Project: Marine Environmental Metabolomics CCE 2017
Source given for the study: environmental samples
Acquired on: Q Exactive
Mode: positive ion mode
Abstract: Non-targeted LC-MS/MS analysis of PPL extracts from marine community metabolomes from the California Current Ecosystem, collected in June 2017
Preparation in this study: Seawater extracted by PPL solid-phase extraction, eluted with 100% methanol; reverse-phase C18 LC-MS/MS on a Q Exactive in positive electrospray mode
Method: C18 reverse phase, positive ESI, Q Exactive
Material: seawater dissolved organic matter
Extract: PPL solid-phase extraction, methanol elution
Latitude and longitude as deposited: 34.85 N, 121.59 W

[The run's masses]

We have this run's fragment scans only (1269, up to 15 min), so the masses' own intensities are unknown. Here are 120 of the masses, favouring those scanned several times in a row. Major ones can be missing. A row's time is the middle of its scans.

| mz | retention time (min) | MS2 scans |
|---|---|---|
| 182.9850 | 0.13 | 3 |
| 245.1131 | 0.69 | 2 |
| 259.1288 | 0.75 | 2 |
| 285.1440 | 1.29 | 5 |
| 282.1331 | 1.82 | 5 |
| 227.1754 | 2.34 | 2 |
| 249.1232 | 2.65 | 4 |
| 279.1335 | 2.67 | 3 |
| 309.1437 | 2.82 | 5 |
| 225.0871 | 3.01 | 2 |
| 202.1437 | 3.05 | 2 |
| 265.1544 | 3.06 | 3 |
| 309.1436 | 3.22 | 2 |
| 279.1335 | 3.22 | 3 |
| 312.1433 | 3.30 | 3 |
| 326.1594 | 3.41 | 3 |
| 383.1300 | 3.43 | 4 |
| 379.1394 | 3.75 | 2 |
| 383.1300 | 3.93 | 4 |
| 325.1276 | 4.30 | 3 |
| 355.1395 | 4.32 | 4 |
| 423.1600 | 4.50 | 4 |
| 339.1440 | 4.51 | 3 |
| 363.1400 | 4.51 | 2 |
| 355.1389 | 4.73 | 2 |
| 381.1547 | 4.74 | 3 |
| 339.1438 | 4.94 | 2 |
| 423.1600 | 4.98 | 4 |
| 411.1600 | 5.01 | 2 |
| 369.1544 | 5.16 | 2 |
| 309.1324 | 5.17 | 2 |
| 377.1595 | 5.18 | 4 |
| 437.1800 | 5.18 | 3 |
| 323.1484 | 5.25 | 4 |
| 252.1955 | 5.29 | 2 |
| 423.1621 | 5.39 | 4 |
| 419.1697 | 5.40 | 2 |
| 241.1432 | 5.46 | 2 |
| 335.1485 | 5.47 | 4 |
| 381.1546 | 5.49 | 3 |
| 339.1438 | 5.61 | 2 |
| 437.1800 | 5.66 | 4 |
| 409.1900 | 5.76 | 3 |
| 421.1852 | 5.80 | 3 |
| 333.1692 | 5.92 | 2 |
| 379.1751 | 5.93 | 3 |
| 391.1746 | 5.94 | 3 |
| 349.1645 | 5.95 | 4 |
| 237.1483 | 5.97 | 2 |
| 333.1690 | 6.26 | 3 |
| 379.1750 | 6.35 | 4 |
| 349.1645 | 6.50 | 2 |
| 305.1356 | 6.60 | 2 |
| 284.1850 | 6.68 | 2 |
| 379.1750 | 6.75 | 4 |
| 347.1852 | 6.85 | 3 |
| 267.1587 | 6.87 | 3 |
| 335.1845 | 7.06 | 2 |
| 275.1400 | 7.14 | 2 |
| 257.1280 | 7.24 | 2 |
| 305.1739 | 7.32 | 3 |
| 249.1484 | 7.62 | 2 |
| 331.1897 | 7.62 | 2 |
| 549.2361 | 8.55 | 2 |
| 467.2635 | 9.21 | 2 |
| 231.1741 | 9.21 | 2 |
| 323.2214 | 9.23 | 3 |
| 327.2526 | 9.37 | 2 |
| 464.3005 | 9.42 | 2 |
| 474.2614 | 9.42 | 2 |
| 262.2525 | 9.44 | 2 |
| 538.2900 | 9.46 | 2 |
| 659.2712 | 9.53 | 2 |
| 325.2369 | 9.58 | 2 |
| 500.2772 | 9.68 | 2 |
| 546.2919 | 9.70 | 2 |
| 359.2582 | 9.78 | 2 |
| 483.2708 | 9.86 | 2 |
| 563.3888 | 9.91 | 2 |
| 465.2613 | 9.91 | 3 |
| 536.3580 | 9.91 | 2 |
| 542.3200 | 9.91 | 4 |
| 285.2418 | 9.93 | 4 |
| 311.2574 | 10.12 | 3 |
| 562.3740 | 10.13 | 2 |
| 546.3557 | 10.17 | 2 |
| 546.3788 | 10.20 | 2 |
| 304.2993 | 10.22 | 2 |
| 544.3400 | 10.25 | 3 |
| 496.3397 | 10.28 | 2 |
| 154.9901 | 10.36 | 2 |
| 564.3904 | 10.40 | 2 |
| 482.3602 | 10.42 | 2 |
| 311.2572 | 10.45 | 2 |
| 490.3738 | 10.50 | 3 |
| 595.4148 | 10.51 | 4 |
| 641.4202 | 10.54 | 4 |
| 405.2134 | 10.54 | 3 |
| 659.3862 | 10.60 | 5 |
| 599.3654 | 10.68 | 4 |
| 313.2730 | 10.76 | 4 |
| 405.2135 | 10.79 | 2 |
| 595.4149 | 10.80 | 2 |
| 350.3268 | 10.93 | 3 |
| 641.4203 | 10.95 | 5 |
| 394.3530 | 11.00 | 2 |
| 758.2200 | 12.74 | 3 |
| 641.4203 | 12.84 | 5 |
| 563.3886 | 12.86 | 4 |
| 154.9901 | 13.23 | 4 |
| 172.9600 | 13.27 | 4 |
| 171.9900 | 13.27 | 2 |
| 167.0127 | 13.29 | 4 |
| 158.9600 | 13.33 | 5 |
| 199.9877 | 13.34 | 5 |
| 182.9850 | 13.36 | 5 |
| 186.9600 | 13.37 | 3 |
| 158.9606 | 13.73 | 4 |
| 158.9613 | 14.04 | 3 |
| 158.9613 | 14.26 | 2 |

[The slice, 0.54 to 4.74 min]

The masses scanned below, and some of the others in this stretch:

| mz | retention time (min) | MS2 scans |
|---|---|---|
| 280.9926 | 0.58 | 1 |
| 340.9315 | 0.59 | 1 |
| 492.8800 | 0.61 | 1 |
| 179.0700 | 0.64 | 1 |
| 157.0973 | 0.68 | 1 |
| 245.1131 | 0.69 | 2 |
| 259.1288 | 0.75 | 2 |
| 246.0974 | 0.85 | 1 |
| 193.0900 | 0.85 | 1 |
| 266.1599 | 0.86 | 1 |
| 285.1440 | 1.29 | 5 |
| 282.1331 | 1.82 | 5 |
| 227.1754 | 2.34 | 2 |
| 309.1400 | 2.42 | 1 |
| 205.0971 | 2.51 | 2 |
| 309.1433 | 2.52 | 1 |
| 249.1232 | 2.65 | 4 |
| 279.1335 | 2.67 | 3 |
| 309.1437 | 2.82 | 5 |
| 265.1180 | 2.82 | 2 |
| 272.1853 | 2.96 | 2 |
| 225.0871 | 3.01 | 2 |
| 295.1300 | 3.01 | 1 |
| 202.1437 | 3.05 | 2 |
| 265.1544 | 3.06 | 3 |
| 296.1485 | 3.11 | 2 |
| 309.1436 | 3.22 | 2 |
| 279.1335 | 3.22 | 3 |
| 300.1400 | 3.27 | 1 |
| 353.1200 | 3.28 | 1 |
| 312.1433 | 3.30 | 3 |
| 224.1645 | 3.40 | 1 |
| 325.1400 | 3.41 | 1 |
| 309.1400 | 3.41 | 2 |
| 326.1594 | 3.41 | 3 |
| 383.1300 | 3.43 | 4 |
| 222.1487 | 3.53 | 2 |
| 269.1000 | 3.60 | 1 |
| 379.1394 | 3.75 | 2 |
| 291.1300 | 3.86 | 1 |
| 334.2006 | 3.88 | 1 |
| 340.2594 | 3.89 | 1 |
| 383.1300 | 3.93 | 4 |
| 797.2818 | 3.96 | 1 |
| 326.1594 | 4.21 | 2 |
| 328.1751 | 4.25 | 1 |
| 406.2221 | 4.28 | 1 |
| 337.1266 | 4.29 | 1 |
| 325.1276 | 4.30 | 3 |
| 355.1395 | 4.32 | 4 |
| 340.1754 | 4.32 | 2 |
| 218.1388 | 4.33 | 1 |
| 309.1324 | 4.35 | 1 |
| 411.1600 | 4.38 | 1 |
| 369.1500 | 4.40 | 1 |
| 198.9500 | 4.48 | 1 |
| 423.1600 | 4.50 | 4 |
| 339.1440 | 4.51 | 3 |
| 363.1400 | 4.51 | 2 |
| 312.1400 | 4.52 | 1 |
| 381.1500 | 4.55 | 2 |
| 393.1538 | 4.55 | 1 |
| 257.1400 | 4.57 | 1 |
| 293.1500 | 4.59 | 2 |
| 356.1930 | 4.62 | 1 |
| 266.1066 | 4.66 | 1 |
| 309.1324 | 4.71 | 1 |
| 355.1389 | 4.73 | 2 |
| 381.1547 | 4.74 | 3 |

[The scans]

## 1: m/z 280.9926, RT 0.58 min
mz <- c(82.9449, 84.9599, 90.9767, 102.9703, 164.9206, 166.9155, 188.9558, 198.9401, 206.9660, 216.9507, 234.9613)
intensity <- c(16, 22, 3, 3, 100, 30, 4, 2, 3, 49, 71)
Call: Likely inorganic or metal-containing ion. Confidence 0.80.

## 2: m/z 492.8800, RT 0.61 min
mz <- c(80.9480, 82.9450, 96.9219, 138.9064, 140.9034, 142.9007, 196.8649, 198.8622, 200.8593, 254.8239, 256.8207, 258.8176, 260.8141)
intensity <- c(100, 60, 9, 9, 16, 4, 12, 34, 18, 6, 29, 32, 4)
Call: Likely inorganic or metal-containing ion. Confidence 0.80.

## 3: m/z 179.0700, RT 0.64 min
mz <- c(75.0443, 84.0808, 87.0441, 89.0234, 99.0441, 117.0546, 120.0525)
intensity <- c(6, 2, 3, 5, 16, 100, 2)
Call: Best ion formula, uncertain: C10H11O3+. Possibly formed in the source.

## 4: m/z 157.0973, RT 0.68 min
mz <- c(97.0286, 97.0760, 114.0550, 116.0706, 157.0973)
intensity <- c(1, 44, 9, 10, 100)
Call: C7H13N2O2+; most likely C7H12N2O2 as [M+H]+. No structure assigned. Confidence 0.89.
Ranked candidates for C7H12N2O2 [M+H]+:
- methyl 2-methyl-1,4,5,6-tetrahydropyrimidine-6-carboxylate, COC(=O)C1CCN=C(C)N1 (0.20)
- something else (0.80)
Peak assignments:
- 97.0760 C5H9N2+ loss of C2H4O2
- 114.0550 C5H8NO2+ loss of C2H5N
- 116.0706 C5H10NO2+ loss of C2H3N
- 157.0973 C7H13N2O2+ precursor

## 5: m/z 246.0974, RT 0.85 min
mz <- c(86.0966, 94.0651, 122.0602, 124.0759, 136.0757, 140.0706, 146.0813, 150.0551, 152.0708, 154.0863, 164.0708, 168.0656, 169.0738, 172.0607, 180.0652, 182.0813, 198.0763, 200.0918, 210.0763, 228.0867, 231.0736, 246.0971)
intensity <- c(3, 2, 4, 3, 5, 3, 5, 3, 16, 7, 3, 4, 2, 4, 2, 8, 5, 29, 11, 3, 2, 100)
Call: [M+H]+ of C10H15NO6; best candidate, uncertain: Mycosporine glycine, COC1=C(NCC(=O)O)CC(O)(CO)CC1=O. Confidence 0.53. Likely class: Carboxylic acids and derivatives.
Ranked candidates for C10H15NO6 [M+H]+:
- Mycosporine glycine, COC1=C(NCC(=O)O)CC(O)(CO)CC1=O (0.53)
- something else (0.47)
Peak assignments:
- 86.0966 C5H12N+ loss of C5H4O6
- 94.0651 C6H8N+ loss of C4H8O6
- 122.0602 C7H8NO+ loss of C3H8O5
- 124.0759 C7H10NO+ loss of C3H6O5
- 136.0757 C8H10NO+ loss of C2H6O5
- 140.0706 C7H10NO2+ loss of C3H6O4
- 146.0813 C6H12NO3+ loss of C4H4O3
- 150.0551 C8H8NO2+
- 152.0708 C8H10NO2+ loss of C2H6O4
- 154.0863 C8H12NO2+ loss of C2H4O4
- 164.0708 C9H10NO2+
- 168.0656 C8H10NO3+ loss of C2H6O3
- 172.0607 C7H10NO4+ loss of C3H6O2
- 180.0652 C9H10NO3+
- 182.0813 C9H12NO3+ loss of CH2O2 + H2O
- 198.0763 C9H12NO4+ loss of CH4O2
- 200.0918 C9H14NO4+ loss of CH2O2
- 210.0763 C10H12NO4+ loss of 2 H2O
- 228.0867 C10H14NO5+ loss of H2O
- 246.0971 C10H16NO6+ precursor

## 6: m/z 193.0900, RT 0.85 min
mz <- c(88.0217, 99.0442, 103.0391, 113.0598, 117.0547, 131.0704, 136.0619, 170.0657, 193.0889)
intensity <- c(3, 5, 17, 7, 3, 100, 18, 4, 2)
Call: C8H17O3S+; most likely C8H17O3S as [M]+. No structure assigned. Confidence 0.74.
Ranked candidates for C8H17O3S [M]+:
- COC(=O)CC(O)CC[S+](C)C (in silico) (0.14)
- something else (0.86)
Peak assignments:
- 99.0442 C5H7O2+
- 103.0391 C4H7O3+ loss of C4H10S
- 113.0598 C6H9O2+
- 131.0704 C6H11O3+ loss of C2H6S
- 193.0889 C8H17O3S+ precursor

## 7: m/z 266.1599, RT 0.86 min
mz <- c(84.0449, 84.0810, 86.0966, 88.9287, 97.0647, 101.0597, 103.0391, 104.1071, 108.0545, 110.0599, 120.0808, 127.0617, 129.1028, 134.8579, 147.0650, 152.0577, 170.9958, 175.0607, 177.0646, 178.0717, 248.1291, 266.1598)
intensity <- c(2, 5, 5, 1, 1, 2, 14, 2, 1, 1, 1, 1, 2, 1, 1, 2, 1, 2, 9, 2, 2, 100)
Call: Losses from the precursor: C6H10O5 to 104.1071, C6H12O6 to 86.0966. Low-mass fragments fit 129.1028 C6H13N2O+, 104.1071 C5H14NO+, 103.0391 C4H7O3+, 101.0597 C5H9O2+, 86.0966 C5H12N+, 84.0810 C5H10N+. Possible markers: 104.1071 (choline), 86.0966 (leucine or isoleucine immonium), 84.0810 (lysine or pipecolate immonium).

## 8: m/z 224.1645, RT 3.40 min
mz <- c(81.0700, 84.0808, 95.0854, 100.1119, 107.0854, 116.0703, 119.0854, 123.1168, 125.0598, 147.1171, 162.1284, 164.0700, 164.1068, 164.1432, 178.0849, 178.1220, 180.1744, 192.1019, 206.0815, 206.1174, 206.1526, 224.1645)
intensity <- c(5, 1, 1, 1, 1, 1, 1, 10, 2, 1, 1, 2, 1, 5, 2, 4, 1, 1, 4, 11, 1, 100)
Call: Best ion formula, uncertain: C13H22NO2+. Confidence 0.89.
Peak assignments:
- 81.0700 C6H9+ loss of C7H13NO2
- 84.0808 C5H10N+ loss of C8H12O2
- 95.0854 C7H11+ loss of C6H11NO2
- 100.1119 C6H14N+ loss of C7H8O2
- 107.0854 C8H11+ loss of C5H11NO2
- 116.0703 C5H10NO2+ loss of C8H12
- 119.0854 C9H11+ loss of C4H11NO2
- 123.1168 C9H15+ loss of C4H7NO2
- 125.0598 C7H9O2+ loss of C6H13N
- 147.1171 C11H15+ loss of C2H7NO2
- 162.1284 C11H16N+ loss of C2H6O2
- 164.1068 C10H14NO+ loss of C3H8O
- 164.1432 C11H18N+ loss of C2H4O2
- 178.1220 C11H16NO+ loss of C2H6O
- 180.1744 C12H22N+ loss of CO2
- 224.1645 C13H22NO2+ precursor

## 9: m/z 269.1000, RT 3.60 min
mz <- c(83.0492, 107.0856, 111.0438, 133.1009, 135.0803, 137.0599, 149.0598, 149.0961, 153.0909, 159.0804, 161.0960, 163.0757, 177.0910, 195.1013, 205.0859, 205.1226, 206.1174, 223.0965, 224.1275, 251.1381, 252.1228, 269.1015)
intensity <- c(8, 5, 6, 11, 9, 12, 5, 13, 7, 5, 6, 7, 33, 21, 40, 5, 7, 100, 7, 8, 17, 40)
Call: Low-mass fragments fit 149.0961 C10H13O+, 135.0803 C9H11O+, 111.0438 C6H7O2+, 83.0492 C5H7O+.

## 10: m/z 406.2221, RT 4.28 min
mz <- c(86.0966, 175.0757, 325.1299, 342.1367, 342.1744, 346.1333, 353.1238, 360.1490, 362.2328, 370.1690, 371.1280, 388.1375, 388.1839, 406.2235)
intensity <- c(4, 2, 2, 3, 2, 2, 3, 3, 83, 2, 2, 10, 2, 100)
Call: Best ion formula, uncertain: C22H32NO6+. Confidence 0.72.
Peak assignments:
- 86.0966 C5H12N+
- 362.2328 C21H32NO4+ loss of CO2
- 406.2235 C22H32NO6+ precursor

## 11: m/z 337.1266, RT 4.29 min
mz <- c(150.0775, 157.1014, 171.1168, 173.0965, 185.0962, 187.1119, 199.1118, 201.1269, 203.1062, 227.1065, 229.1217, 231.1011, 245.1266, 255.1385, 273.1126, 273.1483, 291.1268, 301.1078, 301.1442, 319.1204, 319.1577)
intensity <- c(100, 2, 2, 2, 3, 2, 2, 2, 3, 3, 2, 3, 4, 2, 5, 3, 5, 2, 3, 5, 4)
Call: Best ion formula, uncertain: C17H21O7+. A better scan would help confirm this. Some main peaks are unassigned, so the spectrum may be mixed.

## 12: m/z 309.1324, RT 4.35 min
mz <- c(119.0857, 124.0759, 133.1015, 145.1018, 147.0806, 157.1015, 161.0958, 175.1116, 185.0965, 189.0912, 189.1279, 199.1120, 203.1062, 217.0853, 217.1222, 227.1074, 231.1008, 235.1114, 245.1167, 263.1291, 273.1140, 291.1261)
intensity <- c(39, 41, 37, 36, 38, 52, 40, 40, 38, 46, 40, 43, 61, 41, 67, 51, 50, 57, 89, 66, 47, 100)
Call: Composition C16H21O6+; not identified further. Confidence 1.00.
Peak assignments:
- 119.0857 C9H11+ loss of C7H10O6
- 147.0806 C10H11O+ loss of C6H10O5
- 157.1015 C12H13+ loss of C4H8O6
- 161.0958 C11H13O+ loss of C5H8O5
- 175.1116 C12H15O+ loss of C4H6O5
- 185.0965 C13H13O+ loss of C3H8O5
- 189.0912 C12H13O2+ loss of C4H8O4
- 189.1279 C13H17O+ loss of C3H4O5
- 199.1120 C14H15O+ loss of C2H6O5
- 203.1062 C13H15O2+ loss of C3H6O4
- 217.0853 C13H13O3+ loss of C3H8O3
- 217.1222 C14H17O2+ loss of C2H4O4
- 227.1074 C15H15O2+
- 231.1008 C14H15O3+ loss of C2H6O3
- 245.1167 C15H17O3+ loss of CH2O2 + H2O

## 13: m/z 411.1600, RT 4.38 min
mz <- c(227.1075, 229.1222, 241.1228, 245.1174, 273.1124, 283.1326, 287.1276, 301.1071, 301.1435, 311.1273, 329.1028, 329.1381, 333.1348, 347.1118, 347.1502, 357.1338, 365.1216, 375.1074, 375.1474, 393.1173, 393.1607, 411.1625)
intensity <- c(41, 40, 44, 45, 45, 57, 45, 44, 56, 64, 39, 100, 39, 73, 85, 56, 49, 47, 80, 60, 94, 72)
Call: Probably not a sample metabolite as such: calcium adduct ion, CaC15H33NO7S+. Confidence 0.65.

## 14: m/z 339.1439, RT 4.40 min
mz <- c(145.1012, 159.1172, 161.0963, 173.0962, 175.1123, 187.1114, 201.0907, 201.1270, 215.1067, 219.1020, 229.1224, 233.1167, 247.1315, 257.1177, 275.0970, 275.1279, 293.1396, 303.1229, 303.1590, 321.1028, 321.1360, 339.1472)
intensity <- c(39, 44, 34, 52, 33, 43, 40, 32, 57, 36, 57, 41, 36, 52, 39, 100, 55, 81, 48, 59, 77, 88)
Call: Losses from the precursor: 2 H2O to 303.1229, CH2O2 to 293.1396, CH2O2 + H2O to 275.1279. Low-mass fragments fit 159.1172 C12H15+.

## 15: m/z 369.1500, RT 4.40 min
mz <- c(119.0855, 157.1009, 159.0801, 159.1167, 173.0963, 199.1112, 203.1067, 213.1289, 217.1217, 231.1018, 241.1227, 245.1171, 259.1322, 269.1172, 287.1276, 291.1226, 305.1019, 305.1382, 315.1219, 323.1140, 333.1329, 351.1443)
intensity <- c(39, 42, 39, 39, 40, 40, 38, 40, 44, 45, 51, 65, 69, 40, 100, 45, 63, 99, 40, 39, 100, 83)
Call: Probably not a sample metabolite as such: calcium adduct ion, CaC13H31NO6S+. Confidence 0.67.

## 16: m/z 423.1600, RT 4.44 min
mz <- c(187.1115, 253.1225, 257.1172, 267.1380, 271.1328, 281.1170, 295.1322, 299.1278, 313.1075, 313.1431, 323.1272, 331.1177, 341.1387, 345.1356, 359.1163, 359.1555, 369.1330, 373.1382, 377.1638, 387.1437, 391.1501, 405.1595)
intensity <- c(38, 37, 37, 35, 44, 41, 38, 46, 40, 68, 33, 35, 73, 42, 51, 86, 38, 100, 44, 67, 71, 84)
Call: Likely metal adduct ion. Confidence 0.56.

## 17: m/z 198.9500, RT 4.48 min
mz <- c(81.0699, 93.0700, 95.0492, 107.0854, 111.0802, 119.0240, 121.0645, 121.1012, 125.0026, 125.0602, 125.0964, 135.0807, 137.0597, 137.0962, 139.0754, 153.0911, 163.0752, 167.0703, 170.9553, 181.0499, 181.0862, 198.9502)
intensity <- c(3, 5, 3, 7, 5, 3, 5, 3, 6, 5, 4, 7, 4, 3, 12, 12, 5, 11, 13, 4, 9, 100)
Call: Losses from the precursor: CO to 170.9553.

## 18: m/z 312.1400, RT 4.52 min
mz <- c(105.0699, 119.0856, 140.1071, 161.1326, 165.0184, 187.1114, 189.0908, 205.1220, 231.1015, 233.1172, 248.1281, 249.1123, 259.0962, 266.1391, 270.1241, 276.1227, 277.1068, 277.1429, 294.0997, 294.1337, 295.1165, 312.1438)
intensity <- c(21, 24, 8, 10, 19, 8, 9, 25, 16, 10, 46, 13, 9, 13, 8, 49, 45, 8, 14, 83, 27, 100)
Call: Low-mass fragments fit 161.1326 C12H17+, 140.1071 C8H14NO+, 119.0856 C9H11+, 105.0699 C8H9+.

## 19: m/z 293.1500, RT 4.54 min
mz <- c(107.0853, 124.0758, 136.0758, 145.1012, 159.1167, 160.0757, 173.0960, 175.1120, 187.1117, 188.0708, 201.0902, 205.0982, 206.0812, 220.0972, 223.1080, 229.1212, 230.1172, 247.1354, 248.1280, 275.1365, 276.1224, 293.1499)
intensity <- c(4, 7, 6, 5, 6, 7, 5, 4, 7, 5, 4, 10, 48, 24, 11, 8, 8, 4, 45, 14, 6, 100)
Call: Best ion formula, uncertain: C15H21N2O4+. A better scan would help confirm this. Confidence 0.89.
Peak assignments:
- 107.0853 C8H11+ loss of C7H10N2O4
- 124.0758 C7H10NO+ loss of C8H11NO3
- 136.0758 C8H10NO+ loss of C7H11NO3
- 159.1167 C12H15+ loss of C3H6N2O4
- 160.0757 C10H10NO+ loss of C5H11NO3
- 173.0960 C12H13O+ loss of C3H8N2O3
- 175.1120 C12H15O+ loss of C3H6N2O3
- 187.1117 C13H15O+ loss of C2H6N2O3
- 188.0708 C11H10NO2+ loss of C4H11NO2
- 201.0902 C13H13O2+ loss of C2H8N2O2
- 205.0982 C11H13N2O2+ loss of C4H8O2
- 206.0812 C11H12NO3+ loss of C4H9NO
- 220.0972 C12H14NO3+ loss of C3H7NO
- 223.1080 C11H15N2O3+ loss of C4H6O
- 230.1172 C14H16NO2+ loss of CH5NO2
- 248.1280 C14H18NO3+ loss of CH3NO
- 276.1224 C15H18NO4+ loss of NH3
- 293.1499 C15H21N2O4+ precursor

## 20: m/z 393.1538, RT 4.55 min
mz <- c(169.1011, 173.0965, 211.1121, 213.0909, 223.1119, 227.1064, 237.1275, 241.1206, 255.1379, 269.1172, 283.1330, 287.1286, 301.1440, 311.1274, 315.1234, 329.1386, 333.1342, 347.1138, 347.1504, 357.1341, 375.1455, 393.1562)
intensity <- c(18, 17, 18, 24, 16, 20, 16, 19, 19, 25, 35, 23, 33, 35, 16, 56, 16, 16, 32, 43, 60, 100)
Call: Composition C20H25O8+; not identified further. Confidence 1.00.
Peak assignments:
- 169.1011 C13H13+
- 173.0965 C12H13O+
- 211.1121 C15H15O+ loss of C5H10O7
- 213.0909 C14H13O2+ loss of C6H12O6
- 223.1119 C16H15O+ loss of C4H10O7
- 227.1064 C15H15O2+ loss of C5H10O6
- 237.1275 C17H17O+ loss of C3H8O7
- 255.1379 C17H19O2+ loss of C3H6O6
- 269.1172 C17H17O3+ loss of C3H8O5
- 283.1330 C18H19O3+ loss of C2H6O5
- 287.1286 C17H19O4+ loss of C3H6O4
- 301.1440 C18H21O4+ loss of C2H4O4
- 311.1274 C19H19O4+
- 315.1234 C18H19O5+ loss of C2H6O3
- 329.1386 C19H21O5+ loss of CH2O2 + H2O
- 333.1342 C18H21O6+ loss of C2H4O2
- 347.1138 C18H19O7+ loss of C2H6O
- 347.1504 C19H23O6+ loss of CH2O2
- 357.1341 C20H21O6+ loss of 2 H2O
- 393.1562 C20H25O8+ precursor

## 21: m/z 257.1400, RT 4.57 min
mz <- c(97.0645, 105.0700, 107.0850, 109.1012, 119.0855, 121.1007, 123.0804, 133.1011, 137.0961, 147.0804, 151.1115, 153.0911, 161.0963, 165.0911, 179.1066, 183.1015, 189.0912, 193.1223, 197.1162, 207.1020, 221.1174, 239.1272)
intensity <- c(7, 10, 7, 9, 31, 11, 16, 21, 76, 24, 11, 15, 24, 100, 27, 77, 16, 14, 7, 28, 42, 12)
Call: Low-mass fragments fit 151.1115 C10H15O+, 137.0961 C9H13O+, 123.0804 C8H11O+, 121.1007 C9H13+, 119.0855 C9H11+, 109.1012 C8H13+, 107.0850 C8H11+, 105.0700 C8H9+, 97.0645 C6H9O+.

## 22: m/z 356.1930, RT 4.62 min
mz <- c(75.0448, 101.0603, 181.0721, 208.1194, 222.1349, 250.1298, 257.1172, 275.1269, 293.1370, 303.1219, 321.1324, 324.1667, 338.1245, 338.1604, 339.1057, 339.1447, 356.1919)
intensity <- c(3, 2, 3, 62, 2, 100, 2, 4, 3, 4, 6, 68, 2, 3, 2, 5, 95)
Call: Losses from the precursor: CH4O to 324.1667.

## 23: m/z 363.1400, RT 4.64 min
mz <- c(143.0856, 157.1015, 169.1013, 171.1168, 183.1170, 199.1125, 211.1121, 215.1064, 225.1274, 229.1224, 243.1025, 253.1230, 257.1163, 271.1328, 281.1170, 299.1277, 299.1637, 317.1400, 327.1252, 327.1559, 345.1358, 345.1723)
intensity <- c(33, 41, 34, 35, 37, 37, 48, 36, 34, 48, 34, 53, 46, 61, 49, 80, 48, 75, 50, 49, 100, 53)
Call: Low-mass fragments fit 171.1168 C13H15+, 169.1013 C13H13+, 157.1015 C12H13+, 143.0856 C11H11+.

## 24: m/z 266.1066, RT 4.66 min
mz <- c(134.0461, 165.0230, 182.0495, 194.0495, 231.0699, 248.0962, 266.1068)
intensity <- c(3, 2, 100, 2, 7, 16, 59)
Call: Likely CSc1nc(NCC=C(C)CO)c2[nH]cnc2n1 (C11H15N5OS, [M+H]+). Confidence 0.80. Likely class: Imidazopyrimidines.
Ranked candidates for C11H15N5OS [M+H]+:
- CSc1nc(NCC=C(C)CO)c2[nH]cnc2n1 (0.80)
- something else (0.20)
Peak assignments:
- 182.0495 C6H8N5S+ (*Nc1nc(SC)nc2nc[nH]c12)
- 231.0699 C11H11N4S+ loss of H2O + NH3
- 248.0962 C11H14N5S+ loss of H2O
- 266.1068 C11H16N5OS+ precursor

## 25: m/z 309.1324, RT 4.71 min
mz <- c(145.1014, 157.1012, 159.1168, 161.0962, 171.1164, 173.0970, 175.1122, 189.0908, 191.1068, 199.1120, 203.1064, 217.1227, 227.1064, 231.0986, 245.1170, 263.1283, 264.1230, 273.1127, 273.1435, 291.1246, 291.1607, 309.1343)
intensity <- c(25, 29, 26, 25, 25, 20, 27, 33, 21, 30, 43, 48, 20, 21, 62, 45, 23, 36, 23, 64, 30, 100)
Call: C16H21O6+; most likely C16H20O6 as [M+H]+. No structure assigned. Confidence 0.94.
Peak assignments:
- 157.1012 C12H13+ loss of C4H8O6
- 159.1168 C12H15+ loss of C4H6O6
- 161.0962 C11H13O+ loss of C5H8O5
- 171.1164 C13H15+ loss of C3H6O6
- 173.0970 C12H13O+ loss of C4H8O5
- 175.1122 C12H15O+ loss of C4H6O5
- 189.0908 C12H13O2+ loss of C4H8O4
- 191.1068 C12H15O2+ loss of C4H6O4
- 199.1120 C14H15O+ loss of C2H6O5
- 203.1064 C13H15O2+ loss of C3H6O4
- 217.1227 C14H17O2+ loss of C2H4O4
- 227.1064 C15H15O2+
- 245.1170 C15H17O3+ loss of CH2O2 + H2O
- 263.1283 C15H19O4+ loss of CH2O2
- 273.1127 C16H17O4+ loss of 2 H2O
- 309.1343 C16H21O6+ precursor

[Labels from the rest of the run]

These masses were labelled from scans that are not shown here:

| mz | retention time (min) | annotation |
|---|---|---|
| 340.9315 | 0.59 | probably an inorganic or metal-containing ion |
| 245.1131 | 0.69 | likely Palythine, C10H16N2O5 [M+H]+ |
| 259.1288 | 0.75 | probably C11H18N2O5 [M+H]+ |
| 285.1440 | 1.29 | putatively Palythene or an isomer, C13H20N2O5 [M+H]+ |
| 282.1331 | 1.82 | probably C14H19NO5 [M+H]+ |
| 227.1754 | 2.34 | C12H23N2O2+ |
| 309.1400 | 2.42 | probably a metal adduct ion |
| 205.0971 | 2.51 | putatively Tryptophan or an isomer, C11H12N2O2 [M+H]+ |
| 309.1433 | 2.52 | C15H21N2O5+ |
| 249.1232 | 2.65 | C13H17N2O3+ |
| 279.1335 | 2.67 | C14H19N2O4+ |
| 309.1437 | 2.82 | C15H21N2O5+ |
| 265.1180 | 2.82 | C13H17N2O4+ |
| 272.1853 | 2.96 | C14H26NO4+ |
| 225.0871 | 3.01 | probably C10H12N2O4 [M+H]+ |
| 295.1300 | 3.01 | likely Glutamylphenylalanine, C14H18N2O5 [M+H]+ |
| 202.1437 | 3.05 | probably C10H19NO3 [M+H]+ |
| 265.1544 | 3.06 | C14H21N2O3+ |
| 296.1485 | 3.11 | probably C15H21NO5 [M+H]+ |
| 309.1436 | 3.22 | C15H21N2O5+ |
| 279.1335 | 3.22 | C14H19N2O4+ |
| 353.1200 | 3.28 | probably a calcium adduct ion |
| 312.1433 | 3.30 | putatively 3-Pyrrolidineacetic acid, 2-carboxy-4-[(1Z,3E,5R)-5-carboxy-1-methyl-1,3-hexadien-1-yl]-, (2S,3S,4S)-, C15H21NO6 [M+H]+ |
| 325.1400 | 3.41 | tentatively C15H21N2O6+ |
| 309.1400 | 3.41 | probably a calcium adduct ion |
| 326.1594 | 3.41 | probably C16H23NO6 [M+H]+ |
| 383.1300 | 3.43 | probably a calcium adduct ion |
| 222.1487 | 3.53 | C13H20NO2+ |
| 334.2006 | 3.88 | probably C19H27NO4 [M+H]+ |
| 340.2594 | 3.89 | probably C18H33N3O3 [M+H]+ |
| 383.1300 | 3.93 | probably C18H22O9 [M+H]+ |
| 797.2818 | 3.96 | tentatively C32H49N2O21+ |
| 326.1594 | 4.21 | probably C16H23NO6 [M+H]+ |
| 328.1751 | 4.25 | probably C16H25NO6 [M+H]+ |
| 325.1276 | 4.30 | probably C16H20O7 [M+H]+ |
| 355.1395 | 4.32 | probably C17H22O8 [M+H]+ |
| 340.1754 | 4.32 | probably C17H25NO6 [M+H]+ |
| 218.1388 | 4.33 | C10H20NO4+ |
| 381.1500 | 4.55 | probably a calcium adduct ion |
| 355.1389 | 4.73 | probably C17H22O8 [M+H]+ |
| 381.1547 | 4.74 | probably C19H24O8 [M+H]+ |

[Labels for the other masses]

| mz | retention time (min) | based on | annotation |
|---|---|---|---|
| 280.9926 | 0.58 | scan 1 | probably an inorganic or metal-containing ion |
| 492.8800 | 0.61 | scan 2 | probably an inorganic or metal-containing ion |
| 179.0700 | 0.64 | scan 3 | tentatively C10H11O3+ |
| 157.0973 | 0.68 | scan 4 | probably C7H12N2O2 [M+H]+ |
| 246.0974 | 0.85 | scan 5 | tentatively Mycosporine glycine, C10H15NO6 [M+H]+ |
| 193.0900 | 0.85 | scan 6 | probably C8H17O3S [M]+ |
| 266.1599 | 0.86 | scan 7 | unlabelled |
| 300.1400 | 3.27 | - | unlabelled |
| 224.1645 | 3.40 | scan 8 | tentatively C13H22NO2+ |
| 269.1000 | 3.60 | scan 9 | unlabelled |
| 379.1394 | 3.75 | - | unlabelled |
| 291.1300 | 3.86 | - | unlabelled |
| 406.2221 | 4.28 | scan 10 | tentatively C22H32NO6+ |
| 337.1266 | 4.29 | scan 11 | tentatively C17H21O7+ (the spectrum may be mixed) |
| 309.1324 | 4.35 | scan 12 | C16H21O6+ |
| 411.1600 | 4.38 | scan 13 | probably a calcium adduct ion |
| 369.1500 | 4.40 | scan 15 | probably a calcium adduct ion |
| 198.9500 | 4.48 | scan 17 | unlabelled |
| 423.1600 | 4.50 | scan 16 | probably a metal adduct ion |
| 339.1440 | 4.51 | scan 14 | unlabelled |
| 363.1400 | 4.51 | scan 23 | unlabelled |
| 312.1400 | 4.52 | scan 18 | unlabelled |
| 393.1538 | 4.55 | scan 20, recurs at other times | C20H25O8+ (perhaps background, or a peak's tail) |
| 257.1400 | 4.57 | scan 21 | unlabelled |
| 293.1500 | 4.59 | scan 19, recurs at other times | tentatively C15H21N2O4+ (perhaps background, or a peak's tail) |
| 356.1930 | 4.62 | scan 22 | unlabelled |
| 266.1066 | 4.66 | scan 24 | likely CSc1nc(NCC=C(C)CO)c2[nH]cnc2n1, C11H15N5OS [M+H]+ |
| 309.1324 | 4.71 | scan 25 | probably C16H20O6 [M+H]+ |